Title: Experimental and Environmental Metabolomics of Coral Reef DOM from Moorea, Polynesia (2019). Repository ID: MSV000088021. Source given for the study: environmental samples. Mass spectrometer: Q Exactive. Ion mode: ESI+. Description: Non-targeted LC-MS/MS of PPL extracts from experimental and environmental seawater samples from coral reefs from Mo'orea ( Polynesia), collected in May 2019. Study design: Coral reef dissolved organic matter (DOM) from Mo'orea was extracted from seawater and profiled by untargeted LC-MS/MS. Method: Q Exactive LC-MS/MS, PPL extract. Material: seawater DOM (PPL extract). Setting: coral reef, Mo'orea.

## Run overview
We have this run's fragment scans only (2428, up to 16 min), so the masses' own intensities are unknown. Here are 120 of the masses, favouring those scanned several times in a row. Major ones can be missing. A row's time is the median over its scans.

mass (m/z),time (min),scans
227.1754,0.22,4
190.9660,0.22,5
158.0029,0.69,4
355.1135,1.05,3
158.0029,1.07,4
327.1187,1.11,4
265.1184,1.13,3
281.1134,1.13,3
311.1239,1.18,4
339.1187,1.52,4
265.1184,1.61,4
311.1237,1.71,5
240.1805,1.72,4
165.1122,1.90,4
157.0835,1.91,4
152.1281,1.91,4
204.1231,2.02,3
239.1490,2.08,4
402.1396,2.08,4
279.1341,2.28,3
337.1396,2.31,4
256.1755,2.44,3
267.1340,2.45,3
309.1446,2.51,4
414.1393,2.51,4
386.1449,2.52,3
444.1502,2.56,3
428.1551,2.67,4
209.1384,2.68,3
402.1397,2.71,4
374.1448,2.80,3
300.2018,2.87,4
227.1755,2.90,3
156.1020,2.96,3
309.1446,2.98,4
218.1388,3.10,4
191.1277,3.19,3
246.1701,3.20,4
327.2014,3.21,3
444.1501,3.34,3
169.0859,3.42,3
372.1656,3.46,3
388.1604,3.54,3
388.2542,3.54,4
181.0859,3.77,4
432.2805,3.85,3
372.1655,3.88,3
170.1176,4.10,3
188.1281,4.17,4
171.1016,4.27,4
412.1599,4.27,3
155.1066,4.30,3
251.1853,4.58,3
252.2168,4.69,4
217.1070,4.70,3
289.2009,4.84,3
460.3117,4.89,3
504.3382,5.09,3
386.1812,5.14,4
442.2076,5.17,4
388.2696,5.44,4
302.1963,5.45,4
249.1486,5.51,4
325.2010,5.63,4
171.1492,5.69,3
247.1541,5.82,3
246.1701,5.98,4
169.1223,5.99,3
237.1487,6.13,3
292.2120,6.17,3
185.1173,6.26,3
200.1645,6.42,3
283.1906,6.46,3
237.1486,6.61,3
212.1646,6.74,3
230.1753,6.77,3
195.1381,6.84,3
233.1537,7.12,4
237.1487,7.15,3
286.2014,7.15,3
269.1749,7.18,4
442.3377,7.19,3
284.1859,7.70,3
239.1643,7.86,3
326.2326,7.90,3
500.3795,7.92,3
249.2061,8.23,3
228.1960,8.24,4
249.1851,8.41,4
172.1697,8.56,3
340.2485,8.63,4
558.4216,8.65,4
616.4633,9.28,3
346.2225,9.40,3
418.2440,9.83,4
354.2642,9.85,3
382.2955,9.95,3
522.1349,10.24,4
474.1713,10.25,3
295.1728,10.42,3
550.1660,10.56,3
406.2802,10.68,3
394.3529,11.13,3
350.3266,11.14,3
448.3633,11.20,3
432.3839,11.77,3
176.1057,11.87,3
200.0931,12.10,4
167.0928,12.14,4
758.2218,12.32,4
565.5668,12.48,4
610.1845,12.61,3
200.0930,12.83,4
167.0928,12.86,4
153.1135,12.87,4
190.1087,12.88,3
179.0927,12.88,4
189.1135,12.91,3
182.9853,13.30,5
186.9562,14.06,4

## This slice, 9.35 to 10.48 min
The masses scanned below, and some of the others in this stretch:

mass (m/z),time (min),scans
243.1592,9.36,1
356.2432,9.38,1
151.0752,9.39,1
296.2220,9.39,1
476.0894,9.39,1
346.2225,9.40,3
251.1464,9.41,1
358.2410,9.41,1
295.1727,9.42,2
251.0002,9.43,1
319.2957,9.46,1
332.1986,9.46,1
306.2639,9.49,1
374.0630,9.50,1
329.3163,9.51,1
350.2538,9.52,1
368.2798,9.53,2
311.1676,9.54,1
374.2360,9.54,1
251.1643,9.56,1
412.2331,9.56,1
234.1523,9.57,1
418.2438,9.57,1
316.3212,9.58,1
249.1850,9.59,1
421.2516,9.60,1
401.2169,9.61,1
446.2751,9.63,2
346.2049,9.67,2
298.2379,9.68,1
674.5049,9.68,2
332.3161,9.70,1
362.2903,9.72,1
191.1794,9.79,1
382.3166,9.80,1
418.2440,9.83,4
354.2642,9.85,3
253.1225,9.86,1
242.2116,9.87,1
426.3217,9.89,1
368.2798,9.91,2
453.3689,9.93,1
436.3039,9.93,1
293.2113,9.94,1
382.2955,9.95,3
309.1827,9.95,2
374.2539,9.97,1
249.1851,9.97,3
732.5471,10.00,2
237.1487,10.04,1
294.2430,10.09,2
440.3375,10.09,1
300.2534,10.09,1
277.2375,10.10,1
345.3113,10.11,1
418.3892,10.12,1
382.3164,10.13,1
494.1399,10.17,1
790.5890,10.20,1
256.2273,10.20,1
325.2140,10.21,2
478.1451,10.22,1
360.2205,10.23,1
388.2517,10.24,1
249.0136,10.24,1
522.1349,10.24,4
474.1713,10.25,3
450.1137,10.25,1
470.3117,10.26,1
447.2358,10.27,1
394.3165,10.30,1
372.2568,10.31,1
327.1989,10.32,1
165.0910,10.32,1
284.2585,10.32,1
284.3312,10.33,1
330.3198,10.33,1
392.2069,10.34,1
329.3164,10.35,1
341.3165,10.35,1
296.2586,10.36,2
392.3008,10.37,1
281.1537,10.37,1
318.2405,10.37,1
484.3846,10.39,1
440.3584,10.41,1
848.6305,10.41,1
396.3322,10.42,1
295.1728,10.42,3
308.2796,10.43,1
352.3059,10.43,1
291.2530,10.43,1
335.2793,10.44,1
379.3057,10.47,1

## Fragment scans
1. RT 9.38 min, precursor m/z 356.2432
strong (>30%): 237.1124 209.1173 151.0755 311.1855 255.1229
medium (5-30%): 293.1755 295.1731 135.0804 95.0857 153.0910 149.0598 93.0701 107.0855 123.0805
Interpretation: Ion C19H34NO5+, likely [M+NH4]+ of C19H30O5; structure open. Confidence 0.77.
Fragment ions: m/z 93.0701 C7H9+; m/z 95.0857 C7H11+; m/z 107.0855 C8H11+; m/z 123.0805 C8H11O+; m/z 135.0804 C9H11O+; m/z 149.0598 C9H9O2+; m/z 151.0755 C9H11O2+; m/z 153.0910 C9H13O2+; m/z 209.1173 C12H17O3+; m/z 255.1229 C13H19O5+; m/z 293.1755 C17H25O4+; m/z 311.1855 C17H27O5+ loss of C2H7N

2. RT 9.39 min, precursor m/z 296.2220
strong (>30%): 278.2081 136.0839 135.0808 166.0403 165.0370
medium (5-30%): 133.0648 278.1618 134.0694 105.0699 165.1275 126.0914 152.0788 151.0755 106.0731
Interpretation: Composition C17H30NO3+; not identified further.

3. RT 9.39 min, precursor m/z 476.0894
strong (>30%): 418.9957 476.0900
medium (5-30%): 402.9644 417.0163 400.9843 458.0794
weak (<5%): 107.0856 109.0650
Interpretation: Precursor loses H2O to 458.0794, C3H9N to 417.0163.

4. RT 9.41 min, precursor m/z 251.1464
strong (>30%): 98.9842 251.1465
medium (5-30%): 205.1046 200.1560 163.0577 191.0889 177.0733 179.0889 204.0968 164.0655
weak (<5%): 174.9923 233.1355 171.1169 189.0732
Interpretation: Ion formula probably C15H23OS+. This scan alone may not settle the call. Confidence 0.85.
Fragment ions: m/z 163.0577 C10H11S+ loss of C5H12O; m/z 171.1169 C13H15+; m/z 177.0733 C11H13S+ loss of C4H10O; m/z 179.0889 C11H15S+ loss of C4H8O; m/z 191.0889 C12H15S+ loss of C3H8O; m/z 200.1560 C15H20+•; m/z 204.0968 C13H16S+•; m/z 205.1046 C13H17S+ loss of C2H6O; m/z 233.1355 C15H21S+ loss of H2O; m/z 251.1465 precursor

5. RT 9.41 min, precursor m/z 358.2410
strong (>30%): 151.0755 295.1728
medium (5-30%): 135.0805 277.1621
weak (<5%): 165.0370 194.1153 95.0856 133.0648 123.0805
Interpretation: Tentative formulas, best first: C19H36NO3S+ 0.88. The first would be C19H35NO3S as [M+H]+. If C19H36NO3S+: fragments: 295.1728 C17H27O2S+, 277.1621 C17H25OS+, 165.0370 C9H9OS+, 151.0755 C9H11O2+, 135.0805 C9H11O+.

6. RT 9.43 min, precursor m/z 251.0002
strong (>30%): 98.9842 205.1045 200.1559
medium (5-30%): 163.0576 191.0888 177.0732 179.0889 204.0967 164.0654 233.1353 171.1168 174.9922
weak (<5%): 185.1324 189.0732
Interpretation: Tentatively Bis-(1-chloro-2-propyl) phosphate, CC(CCl)OP(=O)(O)OC(C)CCl (C6H13Cl2O4P, [M+H]+). Some main peaks are unassigned, so the spectrum may be mixed.

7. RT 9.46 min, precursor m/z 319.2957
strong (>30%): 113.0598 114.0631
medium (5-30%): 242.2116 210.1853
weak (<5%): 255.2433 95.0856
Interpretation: Ion formula probably C17H39N2O3+. This ion alone may not settle the call. Confidence 0.89.
Fragment ions: m/z 113.0598 C6H9O2+; m/z 242.2116 C14H28NO2+

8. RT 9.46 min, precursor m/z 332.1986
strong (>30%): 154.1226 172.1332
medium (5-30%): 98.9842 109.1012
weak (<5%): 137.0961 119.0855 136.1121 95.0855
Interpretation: Ion formula probably C18H31KNO2+. This ion alone may not settle the call. Confidence 0.63.
Fragment ions: m/z 98.9842 C2H4KO2+; m/z 109.1012 C8H13+; m/z 137.0961 C9H13O+; m/z 154.1226 C9H16NO+; m/z 172.1332 C9H18NO2+

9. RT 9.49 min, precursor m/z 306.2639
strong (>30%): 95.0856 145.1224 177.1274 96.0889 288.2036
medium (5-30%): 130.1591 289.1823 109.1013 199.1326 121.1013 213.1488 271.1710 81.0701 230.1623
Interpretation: Ion formula probably C16H36NO4+. This scan alone may not settle the call. Confidence 0.74.
Fragment ions: m/z 81.0701 C6H9+; m/z 95.0856 C7H11+; m/z 109.1013 C8H13+; m/z 121.1013 C9H13+; m/z 145.1224 C8H17O2+

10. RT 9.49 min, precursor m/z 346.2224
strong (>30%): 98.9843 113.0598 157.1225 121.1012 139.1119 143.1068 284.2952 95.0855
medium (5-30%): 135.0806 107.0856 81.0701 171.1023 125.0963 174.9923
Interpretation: Ion formula probably C17H32NO6+. Confidence 0.67.
Fragment ions: m/z 81.0701 C6H9+; m/z 95.0855 C7H11+; m/z 107.0856 C8H11+; m/z 113.0598 C6H9O2+; m/z 121.1012 C9H13+; m/z 125.0963 C8H13O+; m/z 135.0806 C9H11O+; m/z 139.1119 C9H15O+; m/z 143.1068 C8H15O2+; m/z 157.1225 C9H17O2+; m/z 171.1023 C9H15O3+

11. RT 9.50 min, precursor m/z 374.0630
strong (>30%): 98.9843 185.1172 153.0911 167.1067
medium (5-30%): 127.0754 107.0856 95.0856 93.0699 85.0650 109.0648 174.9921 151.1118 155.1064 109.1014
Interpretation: Low-mass fragments fit 167.1067 C10H15O2+, 155.1064 C9H15O2+, 153.0911 C9H13O2+, 151.1118 C10H15O+, 127.0754 C7H11O2+, 109.1014 C8H13+, 109.0648 C7H9O+, 107.0856 C8H11+, 95.0856 C7H11+, 93.0699 C7H9+, 85.0650 C5H9O+. Tentative formulas, best first: C14H17NO9P+ 0.44.

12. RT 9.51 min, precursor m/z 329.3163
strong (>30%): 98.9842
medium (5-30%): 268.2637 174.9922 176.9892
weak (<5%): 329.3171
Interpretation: Ion C19H41N2O2+, likely [M+H]+ of C19H40N2O2; structure open. Some main peaks are unassigned, so the spectrum may be mixed.

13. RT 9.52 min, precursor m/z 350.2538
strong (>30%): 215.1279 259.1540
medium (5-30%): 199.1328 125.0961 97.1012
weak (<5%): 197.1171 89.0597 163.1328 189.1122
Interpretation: Composition C17H36NO6+; not identified further. Some main peaks are unassigned, so the spectrum may be mixed.

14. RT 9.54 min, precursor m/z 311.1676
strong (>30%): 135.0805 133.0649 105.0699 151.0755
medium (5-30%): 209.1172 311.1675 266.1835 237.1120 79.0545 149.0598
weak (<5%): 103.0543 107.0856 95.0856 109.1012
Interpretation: Tentative formulas, best first: C17H27O3S+ 0.59. If C17H27O3S+: assigned ions: 209.1172 C12H17O3+, 151.0755 C9H11O2+, 149.0598 C9H9O2+, 135.0805 C9H11O+, 133.0649 C9H9O+, 105.0699 C8H9+, 103.0543 C8H7+, 79.0545 C6H7+.

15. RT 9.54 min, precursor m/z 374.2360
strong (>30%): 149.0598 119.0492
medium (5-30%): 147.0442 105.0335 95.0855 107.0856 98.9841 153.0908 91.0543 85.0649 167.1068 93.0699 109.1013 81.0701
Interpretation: Tentative formulas, best first: C19H36NO4S+ 0.87. The first would be C19H35NO4S as [M+H]+. If C19H36NO4S+: assigned product ions: 167.1068 C10H15O2+, 153.0908 C9H13O2+, 149.0598 C9H9O2+, 147.0442 C9H7O2+, 119.0492 C8H7O+, 109.1013 C8H13+, 107.0856 C8H11+, 105.0335 C7H5O+, 95.0855 C7H11+, 93.0699 C7H9+, 91.0543 C7H7+, 85.0649 C5H9O+, 81.0701 C6H9+.

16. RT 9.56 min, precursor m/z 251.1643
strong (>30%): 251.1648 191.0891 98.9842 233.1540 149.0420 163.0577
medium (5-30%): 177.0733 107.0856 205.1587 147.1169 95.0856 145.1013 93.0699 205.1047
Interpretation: Ion formula probably C15H23O3+. Confidence 0.83.
Fragment ions: m/z 93.0699 C7H9+; m/z 95.0856 C7H11+; m/z 107.0856 C8H11+; m/z 145.1013 C11H13+; m/z 147.1169 C11H15+; m/z 205.1587 C14H21O+ loss of CH2O2; m/z 233.1540 C15H21O2+ loss of H2O; m/z 251.1648 precursor

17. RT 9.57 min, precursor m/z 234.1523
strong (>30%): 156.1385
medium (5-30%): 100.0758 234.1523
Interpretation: Ion formula probably C11H24NO2S+. Confidence 0.57.
Fragment ions: m/z 100.0758 C5H10NO+; m/z 156.1385 C9H18NO+ loss of C2H6OS; m/z 234.1523 precursor

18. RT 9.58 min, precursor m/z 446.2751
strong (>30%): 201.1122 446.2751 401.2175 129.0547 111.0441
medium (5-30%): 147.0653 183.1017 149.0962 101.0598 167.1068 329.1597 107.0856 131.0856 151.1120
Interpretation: Ion formula probably C22H40NO8+. Confidence 0.72.
Fragment ions: m/z 101.0598 C5H9O2+; m/z 107.0856 C8H11+; m/z 111.0441 C6H7O2+; m/z 129.0547 C6H9O3+; m/z 131.0856 C10H11+; m/z 147.0653 C6H11O4+; m/z 149.0962 C10H13O+; m/z 151.1120 C10H15O+; m/z 167.1068 C10H15O2+; m/z 183.1017 C10H15O3+; m/z 201.1122 C10H17O4+; m/z 329.1597 C16H25O7+; m/z 401.2175 C20H33O8+ loss of C2H7N; m/z 446.2751 precursor

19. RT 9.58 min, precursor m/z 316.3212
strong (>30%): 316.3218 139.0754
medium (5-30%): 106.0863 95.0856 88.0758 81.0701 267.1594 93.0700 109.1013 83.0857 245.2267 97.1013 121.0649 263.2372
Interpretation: Ion formula probably C19H42NO2+. This scan alone may not settle the call. Confidence 0.83.
Fragment ions: m/z 81.0701 C6H9+; m/z 83.0857 C6H11+; m/z 88.0758 C4H10NO+; m/z 93.0700 C7H9+; m/z 95.0856 C7H11+; m/z 97.1013 C7H13+; m/z 106.0863 C4H12NO2+; m/z 109.1013 C8H13+; m/z 316.3218 precursor
Chance of each structure: 2-[2-hydroxyethyl(pentadecyl)amino]ethanol, CCCCCCCCCCCCCCCN(CCO)CCO as [M+H]+ 9%; FA 19:0, CCCCCCCCCCCCCCCCCCC(=O)O as [M+NH4]+ 7%; none of these 84%

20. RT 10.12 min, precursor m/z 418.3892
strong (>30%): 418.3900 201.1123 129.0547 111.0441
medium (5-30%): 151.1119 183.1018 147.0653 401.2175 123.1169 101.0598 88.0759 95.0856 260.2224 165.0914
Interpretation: Tentative formulas, best first: C24H52NO4+ 0.73. If C24H52NO4+: assigned ions: 260.2224 C14H30NO3+, 151.1119 C10H15O+, 147.0653 C6H11O4+, 129.0547 C6H9O3+, 123.1169 C9H15+, 111.0441 C6H7O2+, 101.0598 C5H9O2+, 95.0856 C7H11+.

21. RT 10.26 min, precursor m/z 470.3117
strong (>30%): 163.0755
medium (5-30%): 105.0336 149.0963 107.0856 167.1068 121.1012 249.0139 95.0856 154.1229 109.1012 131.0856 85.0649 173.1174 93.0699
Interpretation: Ion formula probably C25H44NO7+. Confidence 0.72.
Fragment ions: m/z 85.0649 C5H9O+; m/z 93.0699 C7H9+; m/z 95.0856 C7H11+; m/z 105.0336 C7H5O+; m/z 107.0856 C8H11+; m/z 109.1012 C8H13+; m/z 121.1012 C9H13+; m/z 131.0856 C10H11+; m/z 149.0963 C10H13O+; m/z 154.1229 C9H16NO+; m/z 163.0755 C10H11O2+; m/z 167.1068 C10H15O2+; m/z 173.1174 C9H17O3+

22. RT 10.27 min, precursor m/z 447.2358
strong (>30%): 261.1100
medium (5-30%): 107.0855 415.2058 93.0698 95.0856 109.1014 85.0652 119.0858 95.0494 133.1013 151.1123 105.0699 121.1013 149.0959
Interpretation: Ion C23H36NaO7+, likely [M+Na]+ of C23H36O7; structure open. Confidence 0.89.
Fragment ions: m/z 85.0652 C5H9O+; m/z 93.0698 C7H9+; m/z 95.0494 C6H7O+; m/z 95.0856 C7H11+; m/z 105.0699 C8H9+; m/z 107.0855 C8H11+; m/z 109.1014 C8H13+; m/z 119.0858 C9H11+; m/z 121.1013 C9H13+; m/z 133.1013 C10H13+; m/z 149.0959 C10H13O+; m/z 151.1123 C10H15O+; m/z 261.1100 C13H18NaO4+

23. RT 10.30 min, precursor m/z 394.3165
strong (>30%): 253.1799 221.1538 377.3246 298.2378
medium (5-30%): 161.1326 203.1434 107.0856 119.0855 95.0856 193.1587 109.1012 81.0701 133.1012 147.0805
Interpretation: Ion formula probably C20H44NO6+. This ion alone may not settle the call. Confidence 0.67.
Fragment ions: m/z 81.0701 C6H9+; m/z 95.0856 C7H11+; m/z 107.0856 C8H11+; m/z 109.1012 C8H13+; m/z 119.0855 C9H11+; m/z 133.1012 C10H13+; m/z 147.0805 C10H11O+; m/z 161.1326 C12H17+; m/z 193.1587 C13H21O+; m/z 203.1434 C14H19O+; m/z 298.2378 C17H32NO3+

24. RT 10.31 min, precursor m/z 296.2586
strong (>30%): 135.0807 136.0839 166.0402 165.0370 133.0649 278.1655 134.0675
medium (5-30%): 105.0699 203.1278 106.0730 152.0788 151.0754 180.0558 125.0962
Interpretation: Ion formula probably C18H34NO2+. Some main peaks are unassigned, so the spectrum may be mixed.

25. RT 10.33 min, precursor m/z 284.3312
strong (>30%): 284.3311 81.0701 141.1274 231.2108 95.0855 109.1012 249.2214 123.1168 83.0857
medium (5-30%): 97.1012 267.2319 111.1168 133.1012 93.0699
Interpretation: Ion formula probably C19H42N+. This scan alone may not settle the call.

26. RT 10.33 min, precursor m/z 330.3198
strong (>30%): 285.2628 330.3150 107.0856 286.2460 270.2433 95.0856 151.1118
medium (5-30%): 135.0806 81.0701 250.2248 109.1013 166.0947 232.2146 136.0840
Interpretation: Precursor loses C2H7N to 285.2628. Low-mass fragments fit 109.1013 C8H13+, 107.0856 C8H11+, 95.0856 C7H11+, 81.0701 C6H9+.

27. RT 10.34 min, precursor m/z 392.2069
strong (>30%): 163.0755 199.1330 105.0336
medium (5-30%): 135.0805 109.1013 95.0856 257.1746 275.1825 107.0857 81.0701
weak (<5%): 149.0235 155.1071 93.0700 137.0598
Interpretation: Ion formula probably C21H30NO6+. Confidence 0.78.
Fragment ions: m/z 81.0701 C6H9+; m/z 93.0700 C7H9+; m/z 95.0856 C7H11+; m/z 105.0336 C7H5O+; m/z 107.0857 C8H11+; m/z 109.1013 C8H13+; m/z 135.0805 C9H11O+; m/z 137.0598 C8H9O2+; m/z 149.0235 C8H5O3+; m/z 155.1071 C9H15O2+; m/z 163.0755 C10H11O2+; m/z 199.1330 C11H19O3+; m/z 257.1746 C14H25O4+

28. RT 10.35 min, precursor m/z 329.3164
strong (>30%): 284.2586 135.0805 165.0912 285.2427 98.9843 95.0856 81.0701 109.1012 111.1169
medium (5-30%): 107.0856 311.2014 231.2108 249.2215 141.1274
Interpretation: Precursor loses C2H7N to 284.2586. Low-mass fragments fit 141.1274 C9H17O+, 111.1169 C8H15+, 109.1012 C8H13+, 107.0856 C8H11+, 95.0856 C7H11+, 81.0701 C6H9+. Tentative formulas, best first: C19H41N2O2+ 0.23.

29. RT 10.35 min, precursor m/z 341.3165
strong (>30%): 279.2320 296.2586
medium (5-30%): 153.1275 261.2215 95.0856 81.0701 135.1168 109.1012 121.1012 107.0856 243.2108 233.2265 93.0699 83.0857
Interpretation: Ion formula probably C20H41N2O2+. This ion alone may not settle the call. Confidence 0.54.
Fragment ions: m/z 81.0701 C6H9+; m/z 83.0857 C6H11+; m/z 93.0699 C7H9+; m/z 95.0856 C7H11+; m/z 107.0856 C8H11+; m/z 109.1012 C8H13+; m/z 121.1012 C9H13+; m/z 135.1168 C10H15+; m/z 153.1275 C10H17O+; m/z 233.2265 C17H29+; m/z 296.2586 C18H34NO2+ loss of C2H7N

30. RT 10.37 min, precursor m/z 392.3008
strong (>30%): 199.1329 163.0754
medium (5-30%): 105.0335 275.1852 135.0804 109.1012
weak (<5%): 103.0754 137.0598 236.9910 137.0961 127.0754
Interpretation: Ion formula probably C20H42NO6+. Confidence 0.85.
Fragment ions: m/z 105.0335 C7H5O+; m/z 109.1012 C8H13+; m/z 135.0804 C9H11O+; m/z 163.0754 C10H11O2+; m/z 199.1329 C11H19O3+; m/z 275.1852 C14H27O5+

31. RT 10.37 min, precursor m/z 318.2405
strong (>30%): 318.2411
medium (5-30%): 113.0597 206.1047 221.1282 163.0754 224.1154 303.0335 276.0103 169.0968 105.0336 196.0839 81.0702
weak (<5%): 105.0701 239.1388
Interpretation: Composition C18H33NNaO2+; not identified further. This ion alone may not settle the call.

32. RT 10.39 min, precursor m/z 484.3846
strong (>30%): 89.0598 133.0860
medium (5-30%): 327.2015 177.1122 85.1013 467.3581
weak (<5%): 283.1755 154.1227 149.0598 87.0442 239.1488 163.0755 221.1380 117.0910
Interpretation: Tentatively CCCCCCCCCCOCCOCCOCCOCCOCCOCCOCCO or a related isomer (C24H50O8, [M+NH4]+). Confidence 0.64.
Fragment ions: m/z 85.1013 C6H13+; m/z 89.0598 C4H9O2+; m/z 133.0860 C6H13O3+; m/z 154.1227 C9H16NO+; m/z 177.1122 C8H17O4+; m/z 283.1755 C12H27O7+; m/z 327.2015 C14H31O8+; m/z 467.3581 C24H51O8+ loss of NH3

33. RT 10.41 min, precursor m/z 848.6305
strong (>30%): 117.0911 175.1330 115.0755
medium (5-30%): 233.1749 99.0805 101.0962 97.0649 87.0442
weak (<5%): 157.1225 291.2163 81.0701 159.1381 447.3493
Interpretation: Likely CC(O)COC(C)COC(C)COC(C)COC(C)COC(C)COC(C)COC(C)COC(C)COC(C)COC(C)COC(C)COC(C)COC(C)CO (C42H86O15, [M+NH4]+). Confidence 0.78.
Fragment ions: m/z 87.0442 C4H7O2+; m/z 97.0649 C6H9O+; m/z 99.0805 C6H11O+; m/z 101.0962 C6H13O+; m/z 115.0755 C6H11O2+; m/z 117.0911 C6H13O2+; m/z 175.1330 C9H19O3+; m/z 233.1749 C12H25O4+
Chance of each structure for C42H86O15 [M+NH4]+: CC(O)COC(C)COC(C)COC(C)COC(C)COC(C)COC(C)COC(C)COC(C)COC(C)COC(C)COC(C)COC(C)COC(C)CO 78%; none of these 22%

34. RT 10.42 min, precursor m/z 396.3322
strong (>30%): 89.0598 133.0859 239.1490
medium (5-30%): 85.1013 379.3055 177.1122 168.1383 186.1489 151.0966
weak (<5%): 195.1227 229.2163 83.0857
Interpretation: Tentatively 2-[2-[2-[2-(2-decoxyethoxy)ethoxy]ethoxy]ethoxy]ethanol, CCCCCCCCCCOCCOCCOCCOCCOCCO or a related isomer (C20H42O6, [M+NH4]+). Confidence 0.51.
Fragment ions: m/z 85.1013 C6H13+; m/z 89.0598 C4H9O2+; m/z 133.0859 C6H13O3+; m/z 151.0966 C6H15O4+; m/z 168.1383 C10H18NO+; m/z 177.1122 C8H17O4+; m/z 186.1489 C10H20NO2+; m/z 195.1227 C8H19O5+; m/z 239.1490 C10H23O6+; m/z 379.3055 C20H43O6+ loss of NH3

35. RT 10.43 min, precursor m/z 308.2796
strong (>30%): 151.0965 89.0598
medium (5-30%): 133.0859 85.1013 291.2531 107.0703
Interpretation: Tentatively 2-[2-(2-decoxyethoxy)ethoxy]ethanol, CCCCCCCCCCOCCOCCOCCO or a related isomer (C16H34O4, [M+NH4]+). Confidence 0.56.
Fragment ions: m/z 85.1013 C6H13+; m/z 107.0703 C4H11O3+; m/z 151.0965 C6H15O4+; m/z 291.2531 C16H35O4+ loss of NH3

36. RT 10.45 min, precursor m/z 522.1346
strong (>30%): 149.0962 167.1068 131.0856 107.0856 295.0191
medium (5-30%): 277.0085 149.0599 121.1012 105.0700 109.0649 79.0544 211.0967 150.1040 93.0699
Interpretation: Low-mass fragments fit 167.1068 C10H15O2+, 149.0962 C10H13O+, 131.0856 C10H11+, 121.1012 C9H13+, 109.0649 C7H9O+, 107.0856 C8H11+, 105.0700 C8H9+, 93.0699 C7H9+, 79.0544 C6H7+. Tentative formulas, best first: C18H30NNaO13P+ 0.22.

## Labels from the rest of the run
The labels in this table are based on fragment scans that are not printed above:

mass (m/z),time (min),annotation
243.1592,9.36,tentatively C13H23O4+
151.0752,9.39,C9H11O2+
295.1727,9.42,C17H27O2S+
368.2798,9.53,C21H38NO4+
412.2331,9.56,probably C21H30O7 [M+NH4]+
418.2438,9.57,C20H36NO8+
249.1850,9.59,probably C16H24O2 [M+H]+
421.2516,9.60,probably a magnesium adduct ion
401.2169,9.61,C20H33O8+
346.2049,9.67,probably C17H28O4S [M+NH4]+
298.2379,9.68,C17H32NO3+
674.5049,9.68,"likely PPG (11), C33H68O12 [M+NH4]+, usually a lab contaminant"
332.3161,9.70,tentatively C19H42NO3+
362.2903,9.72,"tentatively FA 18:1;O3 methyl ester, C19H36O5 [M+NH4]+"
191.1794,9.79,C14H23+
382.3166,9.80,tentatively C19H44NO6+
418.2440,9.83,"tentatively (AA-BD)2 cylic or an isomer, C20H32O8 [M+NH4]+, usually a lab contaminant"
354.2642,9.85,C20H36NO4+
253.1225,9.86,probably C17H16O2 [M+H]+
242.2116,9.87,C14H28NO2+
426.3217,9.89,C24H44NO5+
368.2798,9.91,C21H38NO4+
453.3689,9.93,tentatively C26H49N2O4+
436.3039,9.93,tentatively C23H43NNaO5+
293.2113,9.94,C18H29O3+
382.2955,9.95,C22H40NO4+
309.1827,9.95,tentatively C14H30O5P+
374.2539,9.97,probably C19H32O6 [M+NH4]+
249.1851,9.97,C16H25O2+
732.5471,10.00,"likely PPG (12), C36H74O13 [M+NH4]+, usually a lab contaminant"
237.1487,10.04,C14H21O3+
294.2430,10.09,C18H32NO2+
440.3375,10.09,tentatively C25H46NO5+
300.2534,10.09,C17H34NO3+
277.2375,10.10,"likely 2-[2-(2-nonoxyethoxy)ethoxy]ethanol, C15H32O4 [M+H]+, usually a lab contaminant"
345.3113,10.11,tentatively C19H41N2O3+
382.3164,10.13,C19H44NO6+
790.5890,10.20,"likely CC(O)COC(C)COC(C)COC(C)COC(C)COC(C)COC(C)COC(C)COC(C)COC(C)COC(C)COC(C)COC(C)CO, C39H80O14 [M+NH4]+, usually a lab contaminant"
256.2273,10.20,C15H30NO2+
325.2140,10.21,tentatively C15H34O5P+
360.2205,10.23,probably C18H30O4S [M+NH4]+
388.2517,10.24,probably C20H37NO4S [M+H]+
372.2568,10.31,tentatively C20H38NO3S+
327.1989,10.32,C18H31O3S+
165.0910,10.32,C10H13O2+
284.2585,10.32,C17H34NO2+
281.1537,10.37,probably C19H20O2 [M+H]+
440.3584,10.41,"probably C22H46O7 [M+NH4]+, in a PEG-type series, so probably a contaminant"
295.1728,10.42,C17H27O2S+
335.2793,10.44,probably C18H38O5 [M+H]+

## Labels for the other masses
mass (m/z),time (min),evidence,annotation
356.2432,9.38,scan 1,probably C19H30O5 [M+NH4]+
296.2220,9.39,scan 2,probably C17H30NO3+
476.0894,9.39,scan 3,no label
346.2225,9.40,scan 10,tentatively C17H32NO6+
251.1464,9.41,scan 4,tentatively C15H23OS+
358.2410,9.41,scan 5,no label
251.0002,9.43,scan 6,"tentatively Bis-(1-chloro-2-propyl) phosphate, C6H13Cl2O4P [M+H]+ (the spectrum may be mixed), usually a lab contaminant"
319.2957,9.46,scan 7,tentatively C17H39N2O3+
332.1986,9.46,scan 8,tentatively C18H31KNO2+
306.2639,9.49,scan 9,tentatively C16H36NO4+
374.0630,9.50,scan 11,no label
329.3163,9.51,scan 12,probably C19H40N2O2 [M+H]+ (the spectrum may be mixed)
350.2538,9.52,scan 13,probably C17H36NO6+ (the spectrum may be mixed)
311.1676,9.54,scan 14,no label
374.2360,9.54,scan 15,no label
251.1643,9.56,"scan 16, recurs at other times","tentatively C15H23O3+ (perhaps background, or a peak's tail)"
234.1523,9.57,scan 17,tentatively C11H24NO2S+
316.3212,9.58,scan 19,tentatively C19H42NO2+
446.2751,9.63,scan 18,tentatively C22H40NO8+
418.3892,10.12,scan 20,no label
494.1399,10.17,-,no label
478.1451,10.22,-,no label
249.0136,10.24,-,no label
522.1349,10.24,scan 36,no label
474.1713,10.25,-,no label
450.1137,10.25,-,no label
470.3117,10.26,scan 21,tentatively C25H44NO7+
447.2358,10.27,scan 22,probably C23H36O7 [M+Na]+
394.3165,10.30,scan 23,tentatively C20H44NO6+
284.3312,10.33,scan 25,tentatively C19H42N+
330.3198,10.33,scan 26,no label
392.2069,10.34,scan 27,tentatively C21H30NO6+
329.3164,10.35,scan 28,no label
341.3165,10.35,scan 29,tentatively C20H41N2O2+
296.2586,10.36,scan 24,tentatively C18H34NO2+ (the spectrum may be mixed)
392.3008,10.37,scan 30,tentatively C20H42NO6+
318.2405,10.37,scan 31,probably C18H33NNaO2+
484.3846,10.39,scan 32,"tentatively CCCCCCCCCCOCCOCCOCCOCCOCCOCCOCCO or an isomer, C24H50O8 [M+NH4]+, usually a lab contaminant"
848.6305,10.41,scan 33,"likely CC(O)COC(C)COC(C)COC(C)COC(C)COC(C)COC(C)COC(C)COC(C)COC(C)COC(C)COC(C)COC(C)COC(C)CO, C42H86O15 [M+NH4]+, usually a lab contaminant"
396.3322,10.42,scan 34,"tentatively 2-[2-[2-[2-(2-decoxyethoxy)ethoxy]ethoxy]ethoxy]ethanol or an isomer, C20H42O6 [M+NH4]+, usually a lab contaminant"
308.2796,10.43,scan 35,"tentatively 2-[2-(2-decoxyethoxy)ethoxy]ethanol or an isomer, C16H34O4 [M+NH4]+, usually a lab contaminant"
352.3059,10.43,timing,probably [M+NH4]+ of the molecule that gives 335.2793 (C18H38O5)
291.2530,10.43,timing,"probably [M+H]+ of the molecule that gives 308.2796 (tentatively 2-[2-(2-decoxyethoxy)ethoxy]ethanol or an isomer), usually a lab contaminant"
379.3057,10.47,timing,"probably [M+H]+ of the molecule that gives 396.3322 (C20H42O6), usually a lab contaminant"

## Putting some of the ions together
- At 10.42 min, 2 masses probably come from one molecule, tentatively 2-[2-[2-[2-(2-decoxyethoxy)ethoxy]ethoxy]ethoxy]ethanol or an isomer (C20H42O6), usually a lab contaminant: 396.3322 [M+NH4]+ and 379.3057 [M+H]+.
- At 10.43 min, 2 masses probably come from one molecule, tentatively 2-[2-(2-decoxyethoxy)ethoxy]ethanol or an isomer (C16H34O4), usually a lab contaminant: 308.2796 [M+NH4]+ and 291.2530 [M+H]+.
- At 10.44 min, 2 masses probably come from one molecule, C18H38O5: 335.2793 [M+H]+ and 352.3059 [M+NH4]+.